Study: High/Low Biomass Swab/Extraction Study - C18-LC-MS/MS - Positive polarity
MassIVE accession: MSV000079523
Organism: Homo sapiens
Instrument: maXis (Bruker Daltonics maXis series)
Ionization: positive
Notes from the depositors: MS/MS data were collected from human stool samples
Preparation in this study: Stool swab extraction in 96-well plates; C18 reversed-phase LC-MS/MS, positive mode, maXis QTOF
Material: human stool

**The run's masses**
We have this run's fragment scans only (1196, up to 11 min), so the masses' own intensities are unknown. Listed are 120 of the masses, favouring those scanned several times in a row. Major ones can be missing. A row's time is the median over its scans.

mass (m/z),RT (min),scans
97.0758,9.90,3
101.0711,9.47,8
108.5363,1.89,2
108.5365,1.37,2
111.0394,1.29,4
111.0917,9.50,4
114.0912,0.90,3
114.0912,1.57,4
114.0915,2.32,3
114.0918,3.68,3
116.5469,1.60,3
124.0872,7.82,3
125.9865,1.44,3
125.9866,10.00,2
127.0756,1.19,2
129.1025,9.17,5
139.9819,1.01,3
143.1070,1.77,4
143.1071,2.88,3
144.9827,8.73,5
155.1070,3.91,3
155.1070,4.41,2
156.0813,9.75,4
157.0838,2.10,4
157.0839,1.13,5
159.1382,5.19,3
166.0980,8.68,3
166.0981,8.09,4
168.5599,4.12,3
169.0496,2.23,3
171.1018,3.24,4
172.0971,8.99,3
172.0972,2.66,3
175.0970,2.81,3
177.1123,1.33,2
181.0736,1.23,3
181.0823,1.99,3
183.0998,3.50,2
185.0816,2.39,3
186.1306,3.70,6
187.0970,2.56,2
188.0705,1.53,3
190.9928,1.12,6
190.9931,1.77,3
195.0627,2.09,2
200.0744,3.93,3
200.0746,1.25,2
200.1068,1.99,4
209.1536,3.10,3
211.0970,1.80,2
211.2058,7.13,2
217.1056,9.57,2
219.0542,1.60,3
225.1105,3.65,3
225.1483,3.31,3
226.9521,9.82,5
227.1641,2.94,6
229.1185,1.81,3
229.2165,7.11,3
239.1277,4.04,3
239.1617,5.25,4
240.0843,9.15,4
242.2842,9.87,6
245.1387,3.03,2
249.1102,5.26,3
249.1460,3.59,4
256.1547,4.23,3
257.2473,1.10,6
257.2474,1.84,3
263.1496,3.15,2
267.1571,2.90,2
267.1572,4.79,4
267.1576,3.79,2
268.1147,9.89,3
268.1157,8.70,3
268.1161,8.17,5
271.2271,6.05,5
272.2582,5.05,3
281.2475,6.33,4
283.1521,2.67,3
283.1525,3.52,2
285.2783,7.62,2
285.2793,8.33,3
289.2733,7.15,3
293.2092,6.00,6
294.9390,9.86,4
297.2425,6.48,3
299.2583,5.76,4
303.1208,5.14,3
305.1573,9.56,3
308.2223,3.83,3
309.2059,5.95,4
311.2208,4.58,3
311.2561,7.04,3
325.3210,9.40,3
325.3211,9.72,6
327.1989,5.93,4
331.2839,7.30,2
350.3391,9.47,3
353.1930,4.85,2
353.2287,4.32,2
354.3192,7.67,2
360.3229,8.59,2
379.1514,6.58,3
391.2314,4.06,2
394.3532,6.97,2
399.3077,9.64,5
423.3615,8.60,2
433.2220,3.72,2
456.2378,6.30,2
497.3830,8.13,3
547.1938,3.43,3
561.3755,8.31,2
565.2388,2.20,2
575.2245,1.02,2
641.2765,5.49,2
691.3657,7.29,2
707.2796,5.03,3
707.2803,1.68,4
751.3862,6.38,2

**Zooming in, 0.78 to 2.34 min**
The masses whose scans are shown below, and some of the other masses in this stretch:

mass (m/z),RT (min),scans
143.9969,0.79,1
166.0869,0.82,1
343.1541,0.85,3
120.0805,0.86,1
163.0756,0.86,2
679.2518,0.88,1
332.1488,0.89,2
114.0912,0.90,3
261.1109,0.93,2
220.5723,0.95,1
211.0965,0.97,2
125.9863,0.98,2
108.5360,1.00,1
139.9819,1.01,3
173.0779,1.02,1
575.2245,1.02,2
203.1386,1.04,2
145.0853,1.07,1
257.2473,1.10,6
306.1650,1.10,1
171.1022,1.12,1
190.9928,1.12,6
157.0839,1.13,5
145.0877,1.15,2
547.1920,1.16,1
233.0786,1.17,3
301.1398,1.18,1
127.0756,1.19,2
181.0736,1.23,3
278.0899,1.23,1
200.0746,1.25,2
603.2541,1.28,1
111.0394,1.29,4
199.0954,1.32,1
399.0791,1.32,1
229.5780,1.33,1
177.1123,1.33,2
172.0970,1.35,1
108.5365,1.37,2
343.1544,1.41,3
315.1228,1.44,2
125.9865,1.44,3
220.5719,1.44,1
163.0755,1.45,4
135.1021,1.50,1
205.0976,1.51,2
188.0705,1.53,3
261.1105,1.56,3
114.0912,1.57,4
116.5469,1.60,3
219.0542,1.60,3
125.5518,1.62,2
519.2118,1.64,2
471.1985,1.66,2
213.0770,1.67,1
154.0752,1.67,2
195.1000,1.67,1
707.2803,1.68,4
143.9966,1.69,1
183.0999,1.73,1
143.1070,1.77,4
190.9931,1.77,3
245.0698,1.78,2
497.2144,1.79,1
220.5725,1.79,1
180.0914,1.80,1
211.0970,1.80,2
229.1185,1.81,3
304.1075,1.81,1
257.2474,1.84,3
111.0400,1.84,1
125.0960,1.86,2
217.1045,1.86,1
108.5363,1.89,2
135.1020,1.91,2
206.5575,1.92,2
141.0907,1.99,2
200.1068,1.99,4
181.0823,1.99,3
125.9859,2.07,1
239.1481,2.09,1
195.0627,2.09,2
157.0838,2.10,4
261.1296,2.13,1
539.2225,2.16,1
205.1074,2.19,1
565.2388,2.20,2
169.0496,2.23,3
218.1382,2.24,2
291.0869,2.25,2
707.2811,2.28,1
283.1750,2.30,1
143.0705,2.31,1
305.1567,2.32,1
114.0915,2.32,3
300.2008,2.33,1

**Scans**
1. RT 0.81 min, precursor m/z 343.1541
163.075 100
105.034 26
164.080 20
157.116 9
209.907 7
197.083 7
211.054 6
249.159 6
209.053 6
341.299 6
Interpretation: Tentatively Di(propylene glycol) dibenzoate, CC(COCC(C)OC(=O)c1ccccc1)OC(=O)c1ccccc1 (C20H22O5, [M+H]+). (p = 0.63).
Candidates for C20H22O5 [M+H]+, with the chance of each: Di(propylene glycol) dibenzoate, CC(COCC(C)OC(=O)c1ccccc1)OC(=O)c1ccccc1 (0.63); 2-(2-benzoyloxypropoxy)propyl benzoate, CC(COC(=O)c1ccccc1)OCC(C)OC(=O)c1ccccc1 (0.08); 3-(3-benzoyloxypropoxy)propyl benzoate, O=C(OCCCOCCCOC(=O)c1ccccc1)c1ccccc1 (0.06); other (0.23)
Fragment ions: m/z 105.034 C7H5O+; m/z 163.075 C10H11O2+ (loss of C10H12O3)

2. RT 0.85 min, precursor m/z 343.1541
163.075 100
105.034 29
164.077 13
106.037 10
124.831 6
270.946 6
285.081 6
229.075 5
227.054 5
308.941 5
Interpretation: Tentatively Di(propylene glycol) dibenzoate, CC(COCC(C)OC(=O)c1ccccc1)OC(=O)c1ccccc1 (C20H22O5, [M+H]+). (p = 0.63). Class: Benzene and substituted derivatives.
Candidates for C20H22O5 [M+H]+, with the chance of each: Di(propylene glycol) dibenzoate, CC(COCC(C)OC(=O)c1ccccc1)OC(=O)c1ccccc1 (0.63); 2-(2-benzoyloxypropoxy)propyl benzoate, CC(COC(=O)c1ccccc1)OCC(C)OC(=O)c1ccccc1 (0.08); 3-(3-benzoyloxypropoxy)propyl benzoate, O=C(OCCCOCCCOC(=O)c1ccccc1)c1ccccc1 (0.07); other (0.22)
Fragment ions: m/z 105.034 C7H5O+; m/z 163.075 C10H11O2+ (loss of C10H12O3)

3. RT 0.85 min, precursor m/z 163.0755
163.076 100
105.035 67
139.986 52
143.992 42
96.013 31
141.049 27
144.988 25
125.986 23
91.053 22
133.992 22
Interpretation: Ion formula probably C10H11O2+. Possibly formed in the source. Much of the strong signal is not assigned to this ion.

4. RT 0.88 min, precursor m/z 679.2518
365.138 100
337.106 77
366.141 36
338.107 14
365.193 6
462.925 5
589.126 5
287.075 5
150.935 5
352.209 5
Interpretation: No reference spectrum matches. Candidate ion formulas, none certain: C38H40NaO10+, score 0.09.

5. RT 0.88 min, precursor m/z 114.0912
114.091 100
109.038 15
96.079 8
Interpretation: Composition C6H12NO+; not identified further. A better scan would help confirm this.

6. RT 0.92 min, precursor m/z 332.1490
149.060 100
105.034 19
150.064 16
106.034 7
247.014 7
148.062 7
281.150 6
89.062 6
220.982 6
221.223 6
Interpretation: Ion formula probably C18H22NO5+. (p = 0.59).
Fragment ions: m/z 105.034 C7H5O+; m/z 148.062 C5H10NO4+ (loss of C13H12O); m/z 149.060 C9H9O2+ (loss of C9H13NO3)

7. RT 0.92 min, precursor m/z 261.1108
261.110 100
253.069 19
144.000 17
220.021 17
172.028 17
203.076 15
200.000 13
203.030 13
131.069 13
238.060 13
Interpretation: Ion formula probably C13H18NaO4+. This ion alone may not settle the call.

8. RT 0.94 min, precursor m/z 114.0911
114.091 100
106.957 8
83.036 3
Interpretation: Ion formula probably C6H12NO+. A better scan would help confirm this.

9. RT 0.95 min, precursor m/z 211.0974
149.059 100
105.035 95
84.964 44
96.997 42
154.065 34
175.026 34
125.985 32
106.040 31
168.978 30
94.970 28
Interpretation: Ion formula probably C11H15O4+. Much of the strong signal is not assigned to this ion.

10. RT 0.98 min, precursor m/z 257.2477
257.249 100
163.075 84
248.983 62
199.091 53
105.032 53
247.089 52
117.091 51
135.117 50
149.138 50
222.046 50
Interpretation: Ion formula probably C16H33O2+. A better scan would help confirm this. Much of the strong signal is not assigned to this ion.

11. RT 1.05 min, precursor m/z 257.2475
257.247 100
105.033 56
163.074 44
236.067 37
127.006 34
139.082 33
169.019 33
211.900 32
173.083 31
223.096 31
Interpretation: Ion formula probably C16H33O2+. A better scan would help confirm this. Much of the strong signal is not assigned to this ion.

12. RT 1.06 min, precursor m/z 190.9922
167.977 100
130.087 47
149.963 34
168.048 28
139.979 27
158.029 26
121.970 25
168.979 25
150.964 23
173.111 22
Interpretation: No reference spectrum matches. No formula scored well.

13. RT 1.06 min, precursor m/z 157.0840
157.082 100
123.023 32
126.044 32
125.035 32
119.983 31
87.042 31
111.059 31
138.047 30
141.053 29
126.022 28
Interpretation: Composition C6H14NaO3+; not identified further. This ion alone may not settle the call. Much of the strong signal is not assigned to this ion.

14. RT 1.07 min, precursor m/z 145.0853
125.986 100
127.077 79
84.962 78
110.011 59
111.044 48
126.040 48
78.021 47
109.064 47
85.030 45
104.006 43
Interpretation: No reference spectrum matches. No formula scored well. Neutral losses: 2 H2O to 109.064. Fragments with one fitting formula: 85.030 C4H5O2+.

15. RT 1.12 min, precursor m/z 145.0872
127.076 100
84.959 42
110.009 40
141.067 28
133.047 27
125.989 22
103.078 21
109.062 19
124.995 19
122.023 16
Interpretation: Ion formula probably C7H13O3+. This ion alone may not settle the call.

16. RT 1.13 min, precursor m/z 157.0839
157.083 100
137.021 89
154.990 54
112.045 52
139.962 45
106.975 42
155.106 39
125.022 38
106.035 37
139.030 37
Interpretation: Ion formula probably C6H14NaO3+. This ion alone may not settle the call. Much of the strong signal is not assigned to this ion.

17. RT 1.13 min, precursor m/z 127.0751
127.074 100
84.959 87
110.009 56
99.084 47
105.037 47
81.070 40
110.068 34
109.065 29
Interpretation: Ion formula probably C7H11O2+.

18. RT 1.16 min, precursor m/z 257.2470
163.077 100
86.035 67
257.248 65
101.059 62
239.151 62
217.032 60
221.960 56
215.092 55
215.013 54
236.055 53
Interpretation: Ion formula probably C16H33O2+. A better scan would help confirm this. Much of the strong signal is not assigned to this ion.

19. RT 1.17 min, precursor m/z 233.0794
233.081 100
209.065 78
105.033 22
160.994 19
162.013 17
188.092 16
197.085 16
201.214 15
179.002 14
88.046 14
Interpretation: Ion formula probably C11H14NaO4+. Much of the strong signal is not assigned to this ion.

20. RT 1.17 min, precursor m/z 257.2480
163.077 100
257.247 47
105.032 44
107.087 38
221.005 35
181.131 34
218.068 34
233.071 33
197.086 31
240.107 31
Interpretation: Ion formula probably C16H33O2+. A better scan would help confirm this. Much of the strong signal is not assigned to this ion.

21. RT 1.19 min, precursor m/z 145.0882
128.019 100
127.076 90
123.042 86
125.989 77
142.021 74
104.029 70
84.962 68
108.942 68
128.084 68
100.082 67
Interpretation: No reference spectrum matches. No formula scored well.

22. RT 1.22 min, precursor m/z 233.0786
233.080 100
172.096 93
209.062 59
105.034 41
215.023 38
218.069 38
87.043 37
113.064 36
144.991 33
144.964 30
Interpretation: Ion formula probably C11H14NaO4+. This ion alone may not settle the call. Much of the strong signal is not assigned to this ion.

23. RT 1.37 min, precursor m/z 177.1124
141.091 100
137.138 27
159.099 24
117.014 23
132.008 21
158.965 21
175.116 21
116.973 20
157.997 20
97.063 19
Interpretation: Ion formula probably C8H17O4+. Much of the strong signal is not assigned to this ion.

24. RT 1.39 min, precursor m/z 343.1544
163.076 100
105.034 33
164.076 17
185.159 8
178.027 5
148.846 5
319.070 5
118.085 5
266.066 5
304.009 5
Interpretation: Tentatively Di(propylene glycol) dibenzoate, CC(COCC(C)OC(=O)c1ccccc1)OC(=O)c1ccccc1 (C20H22O5, [M+H]+). (p = 0.54).
Candidates for C20H22O5 [M+H]+, with the chance of each: Di(propylene glycol) dibenzoate, CC(COCC(C)OC(=O)c1ccccc1)OC(=O)c1ccccc1 (0.54); 2-(2-benzoyloxypropoxy)propyl benzoate, CC(COC(=O)c1ccccc1)OCC(C)OC(=O)c1ccccc1 (0.07); 3-(3-benzoyloxypropoxy)propyl benzoate, O=C(OCCCOCCCOC(=O)c1ccccc1)c1ccccc1 (0.06); other (0.33)
Fragment ions: m/z 105.034 C7H5O+; m/z 163.076 C10H11O2+ (loss of C10H12O3)

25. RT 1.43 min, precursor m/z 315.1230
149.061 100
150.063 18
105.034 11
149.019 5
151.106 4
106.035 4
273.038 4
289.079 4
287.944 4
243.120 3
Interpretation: Likely formula C18H18O5 ([M+H]+, ion C18H19O5+). (p = 0.72).
Candidates for C18H18O5 [M+H]+, with the chance of each: Diethylene glycol dibenzoate, O=C(OCCOCCOC(=O)c1ccccc1)c1ccccc1 (0.43); 3-(3,4-dimethoxyphenyl)-7-methoxy-2,3-dihydrochromen-4-one, COc1ccc2c(c1)OCC(c1ccc(OC)c(OC)c1)C2=O (0.04); other (0.53)
Fragment ions: m/z 105.034 C7H5O+; m/z 149.061 C9H9O2+ (loss of C9H10O3)

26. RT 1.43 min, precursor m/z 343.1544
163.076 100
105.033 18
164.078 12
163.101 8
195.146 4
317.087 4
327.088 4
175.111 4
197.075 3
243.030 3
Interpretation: Tentatively Di(propylene glycol) dibenzoate, CC(COCC(C)OC(=O)c1ccccc1)OC(=O)c1ccccc1 (C20H22O5, [M+H]+). A better scan would help confirm this. (p = 0.59).
Candidates for C20H22O5 [M+H]+, with the chance of each: Di(propylene glycol) dibenzoate, CC(COCC(C)OC(=O)c1ccccc1)OC(=O)c1ccccc1 (0.59); 2-(2-benzoyloxypropoxy)propyl benzoate, CC(COC(=O)c1ccccc1)OCC(C)OC(=O)c1ccccc1 (0.06); other (0.35)
Fragment ions: m/z 105.033 C7H5O+; m/z 163.076 C10H11O2+ (loss of C10H12O3)

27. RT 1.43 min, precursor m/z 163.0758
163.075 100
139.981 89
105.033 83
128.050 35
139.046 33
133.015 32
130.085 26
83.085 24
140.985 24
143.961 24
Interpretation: Ion formula probably C10H11O2+. Possibly formed in the source. Much of the strong signal is not assigned to this ion.

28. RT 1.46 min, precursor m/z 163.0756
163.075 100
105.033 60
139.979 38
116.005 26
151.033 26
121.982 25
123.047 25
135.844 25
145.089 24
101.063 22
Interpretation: Ion formula probably C10H11O2+. Possibly formed in the source. Much of the strong signal is not assigned to this ion.

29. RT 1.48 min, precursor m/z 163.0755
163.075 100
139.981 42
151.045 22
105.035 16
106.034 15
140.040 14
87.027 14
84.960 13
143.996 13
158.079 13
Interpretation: Ion formula probably C10H11O2+. A better scan would help confirm this. Much of the strong signal is not assigned to this ion.

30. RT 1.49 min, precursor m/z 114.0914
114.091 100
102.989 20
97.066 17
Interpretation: Ion formula probably C6H12NO+. A better scan would help confirm this.

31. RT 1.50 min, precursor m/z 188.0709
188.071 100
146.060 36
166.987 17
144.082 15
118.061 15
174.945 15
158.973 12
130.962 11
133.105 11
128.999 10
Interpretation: Composition C11H10NO2+; not identified further.

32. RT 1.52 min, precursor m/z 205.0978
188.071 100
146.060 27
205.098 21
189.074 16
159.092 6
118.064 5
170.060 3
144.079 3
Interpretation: C11H12N2O2, seen as [M+H]+. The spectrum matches Tryptophan, NC(Cc1c[nH]c2ccccc12)C(=O)O (MSI level 2). The spectrum does not separate it from O=C(O)CNCc1c[nH]c2ccccc12. (Organoheterocyclic compounds > Indoles and derivatives).
Fragment ions: m/z 118.064 C8H8N+ (loss of C3H5NO2); m/z 146.060 C9H8NO+ (loss of C2H5NO); m/z 159.092 C10H11N2+ (loss of CH2O2); m/z 170.060 C11H8NO+ (loss of H2O + NH3); m/z 188.071 C11H10NO2+ (loss of NH3); m/z 205.098 C11H13N2O2+ (precursor)

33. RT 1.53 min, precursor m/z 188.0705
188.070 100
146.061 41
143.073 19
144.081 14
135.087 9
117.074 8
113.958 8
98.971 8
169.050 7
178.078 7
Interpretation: Appears at about the same time as scan 32, and together they fit one molecule, C11H12N2O2, as [M+H]+ there and [M+H-NH3]+ here. The ion is then C11H10NO2+.

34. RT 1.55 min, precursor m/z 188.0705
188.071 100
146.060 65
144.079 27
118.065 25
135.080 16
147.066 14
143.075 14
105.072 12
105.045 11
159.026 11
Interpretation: Comes out with scan 32, and the two masses fit one molecule, C11H12N2O2, as [M+H]+ there and [M+H-NH3]+ here. So this ion is probably C11H10NO2+.

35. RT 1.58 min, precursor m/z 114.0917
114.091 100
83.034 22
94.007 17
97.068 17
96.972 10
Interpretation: Ion formula probably C6H12NO+.

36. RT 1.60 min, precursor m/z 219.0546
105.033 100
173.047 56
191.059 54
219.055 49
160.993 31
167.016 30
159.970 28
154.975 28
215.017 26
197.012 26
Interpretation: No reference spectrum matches. No formula scored well. Neutral losses: CO to 191.059.

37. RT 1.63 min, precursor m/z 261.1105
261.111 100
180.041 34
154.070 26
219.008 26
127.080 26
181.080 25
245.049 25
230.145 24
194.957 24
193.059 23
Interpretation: Ion formula probably C13H18NaO4+. This ion alone may not settle the call. Much of the strong signal is not assigned to this ion.

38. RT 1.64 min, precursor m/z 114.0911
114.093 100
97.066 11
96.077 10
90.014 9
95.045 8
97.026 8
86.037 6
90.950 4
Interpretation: Composition C6H12NO+; not identified further.

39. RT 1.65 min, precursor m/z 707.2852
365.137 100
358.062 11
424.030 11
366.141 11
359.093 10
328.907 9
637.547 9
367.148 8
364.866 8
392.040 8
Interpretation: Ion formula probably C40H44NaO10+. This ion alone may not settle the call. (p = 0.80)

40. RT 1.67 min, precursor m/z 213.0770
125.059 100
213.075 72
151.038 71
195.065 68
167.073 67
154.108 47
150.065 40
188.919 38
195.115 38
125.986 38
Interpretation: Ion formula probably C10H13O5+. Much of the strong signal is not assigned to this ion.

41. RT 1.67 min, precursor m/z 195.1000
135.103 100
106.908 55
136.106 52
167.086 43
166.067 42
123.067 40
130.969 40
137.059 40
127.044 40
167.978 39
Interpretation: Ion formula probably C9H16NaO3+. This ion alone may not settle the call. Much of the strong signal is not assigned to this ion.

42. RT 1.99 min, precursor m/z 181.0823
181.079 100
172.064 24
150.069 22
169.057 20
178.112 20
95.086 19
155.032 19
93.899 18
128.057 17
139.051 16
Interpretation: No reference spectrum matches. No formula scored well. Fragments with one fitting formula: 95.086 C7H11+.

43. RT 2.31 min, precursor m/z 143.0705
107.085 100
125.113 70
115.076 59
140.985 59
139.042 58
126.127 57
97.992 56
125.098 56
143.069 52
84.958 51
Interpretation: Ion formula probably C7H11O3+. Much of the strong signal is not assigned to this ion.

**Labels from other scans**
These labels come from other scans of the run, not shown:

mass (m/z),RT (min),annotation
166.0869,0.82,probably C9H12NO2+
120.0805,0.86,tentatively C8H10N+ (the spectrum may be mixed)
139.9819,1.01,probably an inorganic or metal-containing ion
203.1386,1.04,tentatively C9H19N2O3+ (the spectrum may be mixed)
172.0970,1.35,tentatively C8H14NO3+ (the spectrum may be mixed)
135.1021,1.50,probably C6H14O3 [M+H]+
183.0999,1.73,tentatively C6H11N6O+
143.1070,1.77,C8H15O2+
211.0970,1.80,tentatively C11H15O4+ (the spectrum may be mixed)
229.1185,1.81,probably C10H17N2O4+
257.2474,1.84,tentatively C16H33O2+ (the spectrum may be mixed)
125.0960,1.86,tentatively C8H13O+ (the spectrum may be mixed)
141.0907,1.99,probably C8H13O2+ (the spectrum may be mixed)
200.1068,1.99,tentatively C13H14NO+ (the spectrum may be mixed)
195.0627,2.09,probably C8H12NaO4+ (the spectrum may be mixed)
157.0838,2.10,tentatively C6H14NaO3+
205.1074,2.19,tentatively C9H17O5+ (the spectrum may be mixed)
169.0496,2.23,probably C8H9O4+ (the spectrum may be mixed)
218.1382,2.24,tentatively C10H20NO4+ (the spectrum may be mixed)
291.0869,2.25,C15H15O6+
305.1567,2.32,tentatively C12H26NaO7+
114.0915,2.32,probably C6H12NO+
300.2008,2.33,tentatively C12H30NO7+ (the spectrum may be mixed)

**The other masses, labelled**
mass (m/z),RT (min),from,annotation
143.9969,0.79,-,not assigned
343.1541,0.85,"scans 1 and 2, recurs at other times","tentatively Di(propylene glycol) dibenzoate, C20H22O5 [M+H]+, usually a lab contaminant (perhaps background, or a peak's tail)"
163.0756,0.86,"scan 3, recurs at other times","tentatively C10H11O2+ (the spectrum may be mixed) (perhaps background, or a peak's tail)"
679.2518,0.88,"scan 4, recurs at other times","not assigned (perhaps background, or a peak's tail)"
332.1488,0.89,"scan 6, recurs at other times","tentatively C18H22NO5+ (perhaps background, or a peak's tail)"
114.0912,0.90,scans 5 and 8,probably C6H12NO+
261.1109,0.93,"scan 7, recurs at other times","tentatively C13H18NaO4+ (perhaps background, or a peak's tail)"
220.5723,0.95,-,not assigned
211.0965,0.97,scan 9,tentatively C11H15O4+ (the spectrum may be mixed)
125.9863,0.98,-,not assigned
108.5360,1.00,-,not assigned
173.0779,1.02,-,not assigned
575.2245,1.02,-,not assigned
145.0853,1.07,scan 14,not assigned
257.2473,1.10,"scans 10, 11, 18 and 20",tentatively C16H33O2+ (the spectrum may be mixed)
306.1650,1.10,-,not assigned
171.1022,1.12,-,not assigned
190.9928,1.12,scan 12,not assigned
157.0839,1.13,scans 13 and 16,probably C6H14NaO3+ (the spectrum may be mixed)
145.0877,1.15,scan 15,tentatively C7H13O3+
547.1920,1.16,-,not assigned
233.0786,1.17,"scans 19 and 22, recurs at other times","tentatively C11H14NaO4+ (the spectrum may be mixed) (perhaps background, or a peak's tail)"
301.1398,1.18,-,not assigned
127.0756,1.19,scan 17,tentatively C7H11O2+
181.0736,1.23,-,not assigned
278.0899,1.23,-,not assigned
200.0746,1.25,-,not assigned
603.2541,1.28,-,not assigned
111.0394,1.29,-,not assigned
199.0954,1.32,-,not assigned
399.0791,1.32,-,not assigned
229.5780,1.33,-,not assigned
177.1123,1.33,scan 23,tentatively C8H17O4+ (the spectrum may be mixed)
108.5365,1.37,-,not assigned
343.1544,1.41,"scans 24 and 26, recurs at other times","tentatively Di(propylene glycol) dibenzoate, C20H22O5 [M+H]+, usually a lab contaminant (perhaps background, or a peak's tail)"
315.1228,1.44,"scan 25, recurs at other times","probably C18H18O5 [M+H]+ (perhaps background, or a peak's tail)"
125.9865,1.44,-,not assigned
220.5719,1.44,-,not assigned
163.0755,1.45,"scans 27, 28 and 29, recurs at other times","tentatively C10H11O2+ (the spectrum may be mixed) (perhaps background, or a peak's tail)"
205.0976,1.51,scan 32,"putatively Tryptophan or an isomer, C11H12N2O2 [M+H]+"
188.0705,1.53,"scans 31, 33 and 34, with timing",probably [M+H-NH3]+ of the molecule that gives 205.0976 (putatively Tryptophan or an isomer)
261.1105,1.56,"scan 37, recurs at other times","tentatively C13H18NaO4+ (the spectrum may be mixed) (perhaps background, or a peak's tail)"
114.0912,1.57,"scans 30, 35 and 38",tentatively C6H12NO+
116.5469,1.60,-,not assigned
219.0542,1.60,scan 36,not assigned
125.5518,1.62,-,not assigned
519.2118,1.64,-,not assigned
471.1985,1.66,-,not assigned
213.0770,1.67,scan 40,tentatively C10H13O5+ (the spectrum may be mixed)
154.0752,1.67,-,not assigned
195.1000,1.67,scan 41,tentatively C9H16NaO3+ (the spectrum may be mixed)
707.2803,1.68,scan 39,tentatively C40H44NaO10+
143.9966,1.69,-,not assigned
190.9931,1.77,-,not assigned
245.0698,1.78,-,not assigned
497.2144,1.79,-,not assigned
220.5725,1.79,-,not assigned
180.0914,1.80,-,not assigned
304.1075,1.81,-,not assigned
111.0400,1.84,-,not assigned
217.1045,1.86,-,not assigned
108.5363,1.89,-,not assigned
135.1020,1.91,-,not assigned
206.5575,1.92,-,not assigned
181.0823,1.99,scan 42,not assigned
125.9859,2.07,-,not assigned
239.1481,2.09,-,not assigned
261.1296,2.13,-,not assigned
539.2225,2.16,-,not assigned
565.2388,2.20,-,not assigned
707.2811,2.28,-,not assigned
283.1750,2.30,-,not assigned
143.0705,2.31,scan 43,tentatively C7H11O3+ (the spectrum may be mixed)

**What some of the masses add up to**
- At 1.51 min, 2 masses probably come from one molecule, putatively Tryptophan or an isomer (C11H12N2O2): 205.0976 [M+H]+ and 188.0705 [M+H-NH3]+.